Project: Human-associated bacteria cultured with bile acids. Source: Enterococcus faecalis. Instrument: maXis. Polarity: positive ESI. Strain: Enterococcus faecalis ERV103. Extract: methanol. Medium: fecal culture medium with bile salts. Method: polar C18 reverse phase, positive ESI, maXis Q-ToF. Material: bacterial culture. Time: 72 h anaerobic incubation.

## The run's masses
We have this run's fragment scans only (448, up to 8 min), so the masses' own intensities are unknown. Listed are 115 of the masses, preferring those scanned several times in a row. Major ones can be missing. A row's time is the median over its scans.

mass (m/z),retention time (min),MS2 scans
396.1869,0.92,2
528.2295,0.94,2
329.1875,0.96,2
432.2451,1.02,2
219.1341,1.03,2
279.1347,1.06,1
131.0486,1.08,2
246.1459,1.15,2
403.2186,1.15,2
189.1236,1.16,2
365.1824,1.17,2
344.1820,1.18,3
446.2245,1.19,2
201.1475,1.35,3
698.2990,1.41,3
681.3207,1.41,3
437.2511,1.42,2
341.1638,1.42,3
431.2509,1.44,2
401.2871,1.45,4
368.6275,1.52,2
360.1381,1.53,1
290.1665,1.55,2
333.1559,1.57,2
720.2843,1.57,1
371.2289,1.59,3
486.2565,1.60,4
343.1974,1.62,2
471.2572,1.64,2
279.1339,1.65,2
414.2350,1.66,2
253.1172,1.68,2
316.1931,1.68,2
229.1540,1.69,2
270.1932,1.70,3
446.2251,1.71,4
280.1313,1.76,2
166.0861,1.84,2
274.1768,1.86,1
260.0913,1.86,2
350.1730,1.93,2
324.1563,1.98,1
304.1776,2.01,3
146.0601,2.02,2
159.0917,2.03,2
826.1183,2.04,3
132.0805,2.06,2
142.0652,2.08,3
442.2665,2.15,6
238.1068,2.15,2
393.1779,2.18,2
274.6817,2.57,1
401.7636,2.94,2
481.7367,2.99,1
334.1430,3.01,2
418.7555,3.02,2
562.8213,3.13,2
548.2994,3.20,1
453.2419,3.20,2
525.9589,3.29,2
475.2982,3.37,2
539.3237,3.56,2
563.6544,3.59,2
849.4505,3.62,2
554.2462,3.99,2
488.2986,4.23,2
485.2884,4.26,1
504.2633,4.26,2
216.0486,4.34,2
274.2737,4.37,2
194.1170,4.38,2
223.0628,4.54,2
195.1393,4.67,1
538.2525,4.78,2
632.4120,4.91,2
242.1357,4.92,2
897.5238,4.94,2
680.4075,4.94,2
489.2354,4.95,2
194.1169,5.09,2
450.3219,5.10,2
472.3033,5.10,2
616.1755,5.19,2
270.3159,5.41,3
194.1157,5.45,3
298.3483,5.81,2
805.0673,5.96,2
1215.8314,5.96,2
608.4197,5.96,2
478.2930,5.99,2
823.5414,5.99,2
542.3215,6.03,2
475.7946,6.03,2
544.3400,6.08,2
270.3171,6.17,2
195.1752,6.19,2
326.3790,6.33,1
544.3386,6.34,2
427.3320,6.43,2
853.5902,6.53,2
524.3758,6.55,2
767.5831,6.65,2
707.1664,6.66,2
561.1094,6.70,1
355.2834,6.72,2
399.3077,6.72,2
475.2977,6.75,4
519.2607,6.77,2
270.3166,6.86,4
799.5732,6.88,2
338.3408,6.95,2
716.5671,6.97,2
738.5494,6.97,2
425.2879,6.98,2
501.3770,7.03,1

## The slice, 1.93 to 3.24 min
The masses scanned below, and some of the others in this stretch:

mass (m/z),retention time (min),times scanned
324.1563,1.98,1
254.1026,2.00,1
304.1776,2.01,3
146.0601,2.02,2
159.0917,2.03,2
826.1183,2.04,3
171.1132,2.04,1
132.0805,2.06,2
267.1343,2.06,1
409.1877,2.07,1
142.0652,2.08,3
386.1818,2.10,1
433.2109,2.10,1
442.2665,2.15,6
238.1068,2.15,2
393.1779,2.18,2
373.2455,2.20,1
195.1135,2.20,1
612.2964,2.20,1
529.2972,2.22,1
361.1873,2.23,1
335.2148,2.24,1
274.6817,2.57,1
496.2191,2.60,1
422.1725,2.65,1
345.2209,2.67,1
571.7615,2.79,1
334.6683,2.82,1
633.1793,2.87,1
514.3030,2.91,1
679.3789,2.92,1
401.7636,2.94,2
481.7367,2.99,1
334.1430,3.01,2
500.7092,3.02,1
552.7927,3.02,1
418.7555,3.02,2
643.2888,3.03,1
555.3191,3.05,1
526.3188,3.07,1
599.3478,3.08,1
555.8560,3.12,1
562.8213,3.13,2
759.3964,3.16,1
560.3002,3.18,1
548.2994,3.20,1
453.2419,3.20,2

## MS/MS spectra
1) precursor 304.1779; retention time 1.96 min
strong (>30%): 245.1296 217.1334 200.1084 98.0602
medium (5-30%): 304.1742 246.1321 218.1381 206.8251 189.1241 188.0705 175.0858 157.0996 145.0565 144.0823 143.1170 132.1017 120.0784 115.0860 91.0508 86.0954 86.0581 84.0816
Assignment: Likely N=C(N)NCCCC1NC(=O)C(Cc2ccccc2)NC1=O or a close isomer (C15H21N5O2, [M+H]+).
Annotated peaks:
- 84.0816 = C5H10N+
- 86.0954 = C5H12N+
- 91.0508 = C2H7N2O2+
- 98.0602 = C5H8NO+
- 115.0860 = C5H11N2O+ (loss of C10H11N3O)
- 132.1017 = C6H14NO2+ (loss of C9H8N4)
- 143.1170 = C7H15N2O+ (loss of C8H7N3O)
- 175.0858 = C10H11N2O+ (loss of C5H11N3O)
- 188.0705 = C11H10NO2+ (loss of C4H12N4)
- 217.1334 = C13H17N2O+ (loss of C2H5N3O)
- 245.1296 = C14H17N2O2+ (loss of CH5N3)
- 304.1742 = precursor

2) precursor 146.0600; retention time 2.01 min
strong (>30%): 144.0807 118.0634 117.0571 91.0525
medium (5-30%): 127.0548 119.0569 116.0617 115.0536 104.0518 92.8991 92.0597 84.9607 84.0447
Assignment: Ion formula C9H8NO+; adduct and structure open. This scan alone may not settle the call.

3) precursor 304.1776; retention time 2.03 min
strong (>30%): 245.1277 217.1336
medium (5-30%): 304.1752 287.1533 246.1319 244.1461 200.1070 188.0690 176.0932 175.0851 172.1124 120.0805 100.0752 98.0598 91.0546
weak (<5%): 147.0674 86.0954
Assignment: Likely N=C(N)NCCCC1NC(=O)C(Cc2ccccc2)NC1=O or a close isomer (C15H21N5O2, [M+H]+).
Annotated peaks:
- 91.0546 = C7H7+
- 98.0598 = C5H8NO+
- 100.0752 = C5H10NO+
- 120.0805 = C8H10N+ (loss of C7H12N4O2)
- 172.1124 = C12H14N+ (loss of C3H8N4O2)
- 176.0932 = C8H10N5+ (loss of C7H12O2)
- 200.1070 = C13H14NO+ (loss of C2H8N4O)
- 217.1336 = C13H17N2O+ (loss of C2H5N3O)
- 245.1277 = C14H17N2O2+ (loss of CH5N3)
- 304.1752 = precursor

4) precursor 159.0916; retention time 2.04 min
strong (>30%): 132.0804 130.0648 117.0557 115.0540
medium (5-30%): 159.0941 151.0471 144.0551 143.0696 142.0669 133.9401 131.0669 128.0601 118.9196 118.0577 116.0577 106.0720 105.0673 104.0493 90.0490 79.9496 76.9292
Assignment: C10H11N2+; most likely C10H10N2 as [M+H]+. No structure assigned. Likely class: Indoles and derivatives. This scan alone may not settle the call.
Annotated peaks:
- 104.0493 = C7H6N+ (loss of C3H5N)
- 115.0540 = C9H7+ (loss of CH4N2)
- 130.0648 = C9H8N+ (loss of CH3N)
- 132.0804 = C9H10N+ (loss of HCN)
Structure candidates for C10H10N2 [M+H]+, most likely first:
- 1,2,3,4-tetrahydropyrrolo[2,3-b]indole, c1ccc2c3c([nH]c2c1)NCC3, p=0.35
- 3-(aziridin-2-yl)-1H-indole, c1ccc2c(C3CN3)c[nH]c2c1, p=0.13
- 2-(1H-indol-3-yl)ethanimine, N=CCc1c[nH]c2ccccc12, p=0.07
- other, p=0.45

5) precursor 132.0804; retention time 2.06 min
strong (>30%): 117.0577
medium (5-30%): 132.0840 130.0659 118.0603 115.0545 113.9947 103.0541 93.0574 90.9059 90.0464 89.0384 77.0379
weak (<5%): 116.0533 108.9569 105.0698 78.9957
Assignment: Ion formula C9H10N+; adduct and structure open.
Annotated peaks:
- 77.0379 = C6H5+ (loss of C3H5N)
- 89.0384 = C7H5+ (loss of C2H5N)
- 93.0574 = C6H7N+•
- 103.0541 = C8H7+ (loss of CH3N)
- 105.0698 = C8H9+ (loss of HCN)
- 115.0545 = C9H7+ (loss of NH3)
- 117.0577 = C8H7N+•

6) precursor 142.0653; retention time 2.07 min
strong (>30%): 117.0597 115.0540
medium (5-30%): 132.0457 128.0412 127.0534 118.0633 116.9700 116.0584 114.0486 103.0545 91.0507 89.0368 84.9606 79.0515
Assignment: Elutes with scan 4, and together they fit one molecule, C10H10N2, as [M+H]+ there and [M+H-NH3]+ here. So this ion is probably C10H8N+.

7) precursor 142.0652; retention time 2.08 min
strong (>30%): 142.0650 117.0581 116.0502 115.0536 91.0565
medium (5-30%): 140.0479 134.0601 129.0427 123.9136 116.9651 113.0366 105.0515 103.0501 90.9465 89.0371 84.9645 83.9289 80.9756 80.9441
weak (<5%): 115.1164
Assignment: Comes out with scan 4, and the two masses fit one molecule, C10H10N2, as [M+H]+ there and [M+H-NH3]+ here. That would make the ion C10H8N+.
Annotated peaks:
- 115.0536 = C9H7+ (loss of HCN)
- 116.0502 = C8H6N+ (loss of C2H2)
- 117.0581 = C8H7N+•
- 142.0650 = precursor
Structure candidates for C10H7N [M+H]+, most likely first:
- 2-azatricyclo[5.3.1.04,11]undeca-1(10),3,5,7(11),8-pentaene, C1=Cc2c[nH]c3cccc1c23, p=0.04
- 3H-cyclobuta[b]indole, C1=Cc2c1[nH]c1ccccc21, p=0.04
- 11-azatricyclo[6.2.1.02,7]undeca-1(10),2,4,6,8-pentaene, c1ccc2c3ccc([nH]3)c2c1, p=0.04
- other, p=0.88

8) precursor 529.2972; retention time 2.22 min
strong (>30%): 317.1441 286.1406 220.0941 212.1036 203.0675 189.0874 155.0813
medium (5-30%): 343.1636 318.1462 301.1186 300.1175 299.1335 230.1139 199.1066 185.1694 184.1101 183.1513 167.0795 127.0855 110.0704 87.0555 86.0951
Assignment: Ion formula probably C23H41N6O8+.
Annotated peaks:
- 87.0555 = C3H7N2O+
- 110.0704 = C5H8N3+
- 155.0813 = C7H11N2O2+
- 203.0675 = C8H7N6O+
- 212.1036 = C9H14N3O3+
- 230.1139 = C9H16N3O4+
- 286.1406 = C12H20N3O5+
- 299.1335 = C12H19N4O5+
- 317.1441 = C12H21N4O6+
- 343.1636 = C16H25NO7+•
Structure candidates for C23H40N6O8 [M+H]+, most likely first:
- CCC(C)C(N)C(=O)NC(C(=O)N1CCCC1C(=O)NC(CC(N)=O)C(=O)NC(CO)C(=O)O)C(C)C, p=0.14
- other, p=0.86

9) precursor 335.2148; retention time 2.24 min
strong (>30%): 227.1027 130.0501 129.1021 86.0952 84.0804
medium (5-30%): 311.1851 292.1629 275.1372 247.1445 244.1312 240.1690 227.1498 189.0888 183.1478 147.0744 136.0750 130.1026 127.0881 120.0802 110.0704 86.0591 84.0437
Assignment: Low-mass fragments fit 130.0501 C5H8NO3+, 120.0802 C8H10N+, 110.0704 C5H8N3+, 86.0591 C4H8NO+, 84.0804 C5H10N+, 84.0437 C4H6NO+. No formula scored well. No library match.

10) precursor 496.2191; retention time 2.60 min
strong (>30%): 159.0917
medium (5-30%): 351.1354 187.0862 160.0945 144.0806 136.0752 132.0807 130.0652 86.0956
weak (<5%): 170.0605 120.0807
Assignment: Ion formula probably C25H30N5O6+.
Annotated peaks:
- 86.0956 = C5H12N+
- 120.0807 = C8H10N+
- 130.0652 = C9H8N+
- 132.0807 = C9H10N+
- 136.0752 = C8H10NO+
- 144.0806 = C10H10N+
- 159.0917 = C10H11N2+
- 170.0605 = C11H8NO+
- 187.0862 = C11H11N2O+
- 351.1354 = C20H19N2O4+ (loss of C5H11N3O2)
Structure candidates for C25H29N5O6 [M+H]+, most likely first:
- NC(=O)CCC(N)C(=O)NC(Cc1c[nH]c2ccccc12)C(=O)NC(Cc1ccc(O)cc1)C(=O)O, p=0.15
- NC(=O)CCC(NC(=O)C(N)Cc1c[nH]c2ccccc12)C(=O)NC(Cc1ccc(O)cc1)C(=O)O, p=0.07
- other, p=0.78

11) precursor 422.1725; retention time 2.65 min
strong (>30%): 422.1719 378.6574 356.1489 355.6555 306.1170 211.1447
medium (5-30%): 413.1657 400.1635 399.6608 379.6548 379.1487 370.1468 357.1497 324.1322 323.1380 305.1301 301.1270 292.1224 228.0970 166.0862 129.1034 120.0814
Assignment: Low-mass fragments fit 120.0814 C8H10N+. No formula scored well. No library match.

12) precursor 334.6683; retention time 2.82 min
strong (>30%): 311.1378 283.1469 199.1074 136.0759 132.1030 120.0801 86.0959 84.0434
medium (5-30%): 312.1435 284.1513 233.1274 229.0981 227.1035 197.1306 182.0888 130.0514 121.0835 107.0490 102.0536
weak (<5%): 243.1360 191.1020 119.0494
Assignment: Low-mass fragments fit 120.0801 C8H10N+, 86.0959 C5H12N+, 84.0434 C4H6NO+. No formula scored well. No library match.

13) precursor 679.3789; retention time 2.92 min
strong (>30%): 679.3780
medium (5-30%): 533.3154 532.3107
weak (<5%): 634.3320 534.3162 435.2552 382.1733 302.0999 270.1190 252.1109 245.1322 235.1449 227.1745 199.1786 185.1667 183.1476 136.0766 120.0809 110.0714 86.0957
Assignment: C34H52N6NaO7+; most likely C34H52N6O7 as [M+Na]+. No structure assigned. This scan alone may not settle the call.
Annotated peaks:
- 86.0957 = C5H12N+
- 110.0714 = C5H8N3+
- 120.0809 = C8H10N+
- 136.0766 = C8H10NO+
- 183.1476 = C8H20N2NaO+
- 227.1745 = C12H23N2O2+
- 252.1109 = C13H15N3NaO+
- 270.1190 = C10H16N5O4+
- 679.3780 = precursor
Structure candidates for C34H52N6O7 [M+Na]+, most likely first:
- CC(C)C(N)C(=O)NC(C(=O)NC(C(=O)N1CCCC1C(=O)N1CCCC1C(=O)NC(Cc1ccccc1)C(=O)O)C(C)C)C(C)C, p=0.12
- other, p=0.88

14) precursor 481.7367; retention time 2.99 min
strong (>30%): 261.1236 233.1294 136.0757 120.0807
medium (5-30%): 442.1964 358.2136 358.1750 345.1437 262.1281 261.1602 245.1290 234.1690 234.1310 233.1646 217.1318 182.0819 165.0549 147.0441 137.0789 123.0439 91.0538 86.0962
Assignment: Low-mass fragments fit 120.0807 C8H10N+, 91.0538 C7H7+, 86.0962 C5H12N+. No formula scored well. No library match.

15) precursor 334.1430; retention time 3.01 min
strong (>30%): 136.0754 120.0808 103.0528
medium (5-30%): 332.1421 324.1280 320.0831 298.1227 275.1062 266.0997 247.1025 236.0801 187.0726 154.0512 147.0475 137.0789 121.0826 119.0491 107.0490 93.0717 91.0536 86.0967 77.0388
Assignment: C21H20NO3+; most likely C21H19NO3 as [M+H]+. No structure assigned. This scan alone may not settle the call.
Annotated peaks:
- 77.0388 = C6H5+
- 86.0967 = C5H12N+
- 91.0536 = C7H7+
- 107.0490 = C7H7O+
- 119.0491 = C8H7O+
- 120.0808 = C8H10N+
- 136.0754 = C8H10NO+ (loss of C13H10O2)
- 275.1062 = C19H15O2+ (loss of C2H5NO)
- 298.1227 = C21H16NO+ (loss of 2 H2O)
Structure candidates for C21H19NO3 [M+H]+, most likely first:
- CC(=O)NC(Cc1ccccc1)C(=O)Oc1ccc2ccccc2c1, p=0.38
- 2-[(2-naphthalen-2-ylacetyl)amino]-3-phenylpropanoic acid, O=C(Cc1ccc2ccccc2c1)NC(Cc1ccccc1)C(=O)O, p=0.04
- other, p=0.58

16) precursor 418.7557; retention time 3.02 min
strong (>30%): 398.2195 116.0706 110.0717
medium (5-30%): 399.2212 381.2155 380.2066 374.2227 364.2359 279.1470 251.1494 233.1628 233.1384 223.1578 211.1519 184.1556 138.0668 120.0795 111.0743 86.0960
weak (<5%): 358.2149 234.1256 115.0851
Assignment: Low-mass fragments fit 116.0706 C5H10NO2+, 86.0960 C5H12N+. No formula scored well. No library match.

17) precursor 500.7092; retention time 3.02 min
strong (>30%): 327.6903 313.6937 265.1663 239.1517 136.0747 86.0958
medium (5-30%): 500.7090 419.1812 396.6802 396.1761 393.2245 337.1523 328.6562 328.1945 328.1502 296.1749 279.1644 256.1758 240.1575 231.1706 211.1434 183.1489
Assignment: Low-mass fragments fit 86.0958 C5H12N+. No formula scored well. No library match.

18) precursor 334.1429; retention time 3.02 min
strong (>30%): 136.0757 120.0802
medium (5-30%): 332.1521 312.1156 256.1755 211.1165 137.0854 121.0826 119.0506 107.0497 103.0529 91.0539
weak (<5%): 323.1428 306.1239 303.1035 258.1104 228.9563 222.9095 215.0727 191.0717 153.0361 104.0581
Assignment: C21H20NO3+; most likely C21H19NO3 as [M+H]+. No structure assigned.
Annotated peaks:
- 91.0539 = C7H7+
- 107.0497 = C7H7O+
- 120.0802 = C8H10N+
- 136.0757 = C8H10NO+ (loss of C13H10O2)
Structure candidates for C21H19NO3 [M+H]+, most likely first:
- CC(=O)NC(Cc1ccccc1)C(=O)Oc1ccc2ccccc2c1, p=0.46
- 2-[(2-naphthalen-2-ylacetyl)amino]-3-phenylpropanoic acid, O=C(Cc1ccc2ccccc2c1)NC(Cc1ccccc1)C(=O)O, p=0.04
- other, p=0.50

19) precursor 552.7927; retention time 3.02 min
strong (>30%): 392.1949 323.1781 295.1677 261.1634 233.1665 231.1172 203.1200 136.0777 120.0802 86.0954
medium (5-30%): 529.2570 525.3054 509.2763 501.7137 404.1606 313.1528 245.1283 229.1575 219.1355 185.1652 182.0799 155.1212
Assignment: Low-mass fragments fit 120.0802 C8H10N+. No formula scored well. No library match.

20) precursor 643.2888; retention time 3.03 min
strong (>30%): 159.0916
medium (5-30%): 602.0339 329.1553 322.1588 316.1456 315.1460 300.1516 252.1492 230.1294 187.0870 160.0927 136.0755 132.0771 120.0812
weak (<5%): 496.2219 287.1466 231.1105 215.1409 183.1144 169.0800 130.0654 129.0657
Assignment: Ion formula probably C34H39N6O7+.
Annotated peaks:
- 120.0812 = C8H10N+
- 129.0657 = C5H9N2O2+
- 130.0654 = C9H8N+
- 132.0771 = C4H10N3O2+
- 136.0755 = C8H10NO+
- 159.0916 = C10H11N2+
- 187.0870 = C11H11N2O+
- 230.1294 = C13H16N3O+
- 252.1492 = C16H18N3+
- 287.1466 = C10H19N6O4+
- 300.1516 = C8H22N5O7+
- 315.1460 = C16H19N4O3+
- 322.1588 = C24H20N+
Structure candidates for C34H38N6O7 [M+H]+, most likely first:
- Gln-Phe-Trp-Tyr, NC(=O)CCC(N)C(=O)NC(Cc1ccccc1)C(=O)NC(Cc1c[nH]c2ccccc12)C(=O)NC(Cc1ccc(O)cc1)C(=O)O, p=0.21
- NC(=O)CCC(N)C(=O)NC(Cc1c[nH]c2ccccc12)C(=O)NC(Cc1ccc(O)cc1)C(=O)NC(Cc1ccccc1)C(=O)O (in silico), p=0.04
- other, p=0.75

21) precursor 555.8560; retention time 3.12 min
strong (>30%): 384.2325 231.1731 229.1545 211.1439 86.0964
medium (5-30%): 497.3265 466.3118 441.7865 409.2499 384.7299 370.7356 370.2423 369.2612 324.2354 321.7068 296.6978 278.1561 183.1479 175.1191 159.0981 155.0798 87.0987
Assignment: Low-mass fragments fit 86.0964 C5H12N+. No formula scored well. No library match.

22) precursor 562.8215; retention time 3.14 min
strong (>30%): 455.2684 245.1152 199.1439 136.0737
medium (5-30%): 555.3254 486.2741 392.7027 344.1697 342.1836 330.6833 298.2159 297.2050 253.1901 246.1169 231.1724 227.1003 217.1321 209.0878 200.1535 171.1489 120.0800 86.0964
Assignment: Low-mass fragments fit 120.0800 C8H10N+, 86.0964 C5H12N+. No formula scored well. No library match.

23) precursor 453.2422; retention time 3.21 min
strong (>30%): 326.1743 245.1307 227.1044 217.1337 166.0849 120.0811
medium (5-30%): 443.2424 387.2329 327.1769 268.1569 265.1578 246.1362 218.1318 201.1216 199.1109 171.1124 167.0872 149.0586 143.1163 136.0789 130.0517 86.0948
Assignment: Low-mass fragments fit 120.0811 C8H10N+. No formula scored well. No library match.

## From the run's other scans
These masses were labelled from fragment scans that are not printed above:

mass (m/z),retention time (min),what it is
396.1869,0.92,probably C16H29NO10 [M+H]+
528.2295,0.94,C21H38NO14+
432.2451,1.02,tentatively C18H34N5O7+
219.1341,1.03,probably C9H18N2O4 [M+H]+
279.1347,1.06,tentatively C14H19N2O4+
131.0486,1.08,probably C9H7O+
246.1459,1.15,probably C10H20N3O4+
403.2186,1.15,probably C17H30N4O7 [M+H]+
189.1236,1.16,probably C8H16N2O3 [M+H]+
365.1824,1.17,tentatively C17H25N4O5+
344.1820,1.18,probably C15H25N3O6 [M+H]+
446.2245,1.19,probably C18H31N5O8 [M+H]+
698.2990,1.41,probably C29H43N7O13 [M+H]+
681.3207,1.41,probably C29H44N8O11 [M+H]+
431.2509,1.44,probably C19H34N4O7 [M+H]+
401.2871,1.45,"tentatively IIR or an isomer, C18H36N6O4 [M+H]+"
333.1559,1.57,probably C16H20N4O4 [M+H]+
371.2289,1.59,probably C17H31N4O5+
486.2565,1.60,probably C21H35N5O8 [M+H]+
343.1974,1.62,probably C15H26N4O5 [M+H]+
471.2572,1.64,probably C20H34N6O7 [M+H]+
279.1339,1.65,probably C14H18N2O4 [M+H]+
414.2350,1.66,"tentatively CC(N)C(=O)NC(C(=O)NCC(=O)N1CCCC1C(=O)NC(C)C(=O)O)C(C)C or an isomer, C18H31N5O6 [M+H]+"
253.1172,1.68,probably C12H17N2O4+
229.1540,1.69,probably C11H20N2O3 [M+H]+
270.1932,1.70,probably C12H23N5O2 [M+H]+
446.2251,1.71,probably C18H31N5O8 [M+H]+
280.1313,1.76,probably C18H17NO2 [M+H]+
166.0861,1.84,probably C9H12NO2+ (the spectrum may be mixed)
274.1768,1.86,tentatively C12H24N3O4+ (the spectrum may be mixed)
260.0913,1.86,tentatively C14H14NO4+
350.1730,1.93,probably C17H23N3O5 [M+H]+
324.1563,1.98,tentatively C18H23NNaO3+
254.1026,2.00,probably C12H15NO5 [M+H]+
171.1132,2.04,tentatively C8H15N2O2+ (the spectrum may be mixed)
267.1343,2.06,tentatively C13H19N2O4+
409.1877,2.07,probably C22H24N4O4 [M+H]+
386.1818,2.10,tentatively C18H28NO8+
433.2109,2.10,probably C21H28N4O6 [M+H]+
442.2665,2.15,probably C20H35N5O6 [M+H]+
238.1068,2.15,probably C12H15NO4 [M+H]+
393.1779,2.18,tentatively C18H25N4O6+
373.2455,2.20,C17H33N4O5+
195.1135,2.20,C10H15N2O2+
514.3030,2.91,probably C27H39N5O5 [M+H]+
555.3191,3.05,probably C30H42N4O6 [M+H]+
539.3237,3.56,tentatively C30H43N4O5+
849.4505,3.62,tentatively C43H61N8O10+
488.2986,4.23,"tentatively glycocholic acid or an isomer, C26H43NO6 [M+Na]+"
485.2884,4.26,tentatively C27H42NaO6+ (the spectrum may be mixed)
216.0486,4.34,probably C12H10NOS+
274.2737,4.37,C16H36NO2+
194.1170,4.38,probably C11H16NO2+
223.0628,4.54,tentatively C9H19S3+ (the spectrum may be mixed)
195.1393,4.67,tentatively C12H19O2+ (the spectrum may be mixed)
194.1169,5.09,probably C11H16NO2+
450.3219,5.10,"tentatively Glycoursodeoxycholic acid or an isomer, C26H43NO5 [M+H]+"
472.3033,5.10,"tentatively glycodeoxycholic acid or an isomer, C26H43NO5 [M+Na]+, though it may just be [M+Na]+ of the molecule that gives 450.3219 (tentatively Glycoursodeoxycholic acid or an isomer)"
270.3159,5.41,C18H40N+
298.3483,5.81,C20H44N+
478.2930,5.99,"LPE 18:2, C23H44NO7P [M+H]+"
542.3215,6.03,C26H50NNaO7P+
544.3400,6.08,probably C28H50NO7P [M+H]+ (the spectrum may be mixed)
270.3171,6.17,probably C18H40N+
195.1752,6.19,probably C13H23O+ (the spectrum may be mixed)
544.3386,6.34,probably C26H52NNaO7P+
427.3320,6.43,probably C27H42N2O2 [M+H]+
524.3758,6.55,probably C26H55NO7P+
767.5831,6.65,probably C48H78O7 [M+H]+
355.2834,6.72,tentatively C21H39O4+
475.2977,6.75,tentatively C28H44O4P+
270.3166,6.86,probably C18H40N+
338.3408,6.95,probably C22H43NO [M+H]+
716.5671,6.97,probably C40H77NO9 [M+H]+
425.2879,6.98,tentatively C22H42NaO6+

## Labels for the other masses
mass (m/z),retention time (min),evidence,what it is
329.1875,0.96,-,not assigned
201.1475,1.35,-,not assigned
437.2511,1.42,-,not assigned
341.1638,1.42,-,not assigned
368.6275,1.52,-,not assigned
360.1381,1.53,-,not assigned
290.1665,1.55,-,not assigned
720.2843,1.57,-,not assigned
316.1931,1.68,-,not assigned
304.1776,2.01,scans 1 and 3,"likely N=C(N)NCCCC1NC(=O)C(Cc2ccccc2)NC1=O or an isomer, C15H21N5O2 [M+H]+"
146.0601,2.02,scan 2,probably C9H8NO+
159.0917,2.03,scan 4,probably C10H10N2 [M+H]+
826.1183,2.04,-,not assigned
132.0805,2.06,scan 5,C9H10N+
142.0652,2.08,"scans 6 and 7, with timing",probably [M+H-NH3]+ of the molecule that gives 159.0917 (C10H10N2)
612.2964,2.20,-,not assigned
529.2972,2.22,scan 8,tentatively C23H41N6O8+
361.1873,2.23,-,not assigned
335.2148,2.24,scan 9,not assigned
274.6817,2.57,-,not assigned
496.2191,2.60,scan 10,tentatively C25H30N5O6+
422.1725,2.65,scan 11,not assigned
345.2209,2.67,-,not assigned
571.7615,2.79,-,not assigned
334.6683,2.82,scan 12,not assigned
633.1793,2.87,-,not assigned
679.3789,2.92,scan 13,probably C34H52N6O7 [M+Na]+
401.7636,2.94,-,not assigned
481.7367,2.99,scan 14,not assigned
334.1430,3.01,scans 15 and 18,probably C21H19NO3 [M+H]+
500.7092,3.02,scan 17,not assigned
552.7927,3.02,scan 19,not assigned
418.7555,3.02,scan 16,not assigned
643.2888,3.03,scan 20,tentatively C34H39N6O7+
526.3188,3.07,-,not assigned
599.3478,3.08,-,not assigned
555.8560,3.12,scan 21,not assigned
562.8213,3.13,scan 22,not assigned
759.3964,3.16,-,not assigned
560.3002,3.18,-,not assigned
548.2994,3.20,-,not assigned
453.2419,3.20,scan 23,not assigned
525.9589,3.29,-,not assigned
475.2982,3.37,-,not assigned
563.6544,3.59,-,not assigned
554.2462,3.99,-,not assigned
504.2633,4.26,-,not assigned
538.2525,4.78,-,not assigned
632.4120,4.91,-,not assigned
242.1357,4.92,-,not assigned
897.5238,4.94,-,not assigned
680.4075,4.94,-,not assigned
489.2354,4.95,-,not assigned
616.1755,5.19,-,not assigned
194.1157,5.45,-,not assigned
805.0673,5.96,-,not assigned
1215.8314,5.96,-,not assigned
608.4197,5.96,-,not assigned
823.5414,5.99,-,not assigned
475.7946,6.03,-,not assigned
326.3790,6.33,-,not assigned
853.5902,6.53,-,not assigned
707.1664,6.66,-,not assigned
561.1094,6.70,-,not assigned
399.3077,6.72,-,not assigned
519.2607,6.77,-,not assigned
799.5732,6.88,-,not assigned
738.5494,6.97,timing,probably [M+Na]+ of the molecule that gives 716.5671 (C40H77NO9)
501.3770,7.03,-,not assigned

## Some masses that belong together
- At 2.03 min, 2 masses probably come from one molecule, C10H10N2: 159.0917 [M+H]+ and 142.0652 [M+H-NH3]+.
- At 6.97 min, 2 masses probably come from one molecule, C40H77NO9: 716.5671 [M+H]+ and 738.5494 [M+Na]+.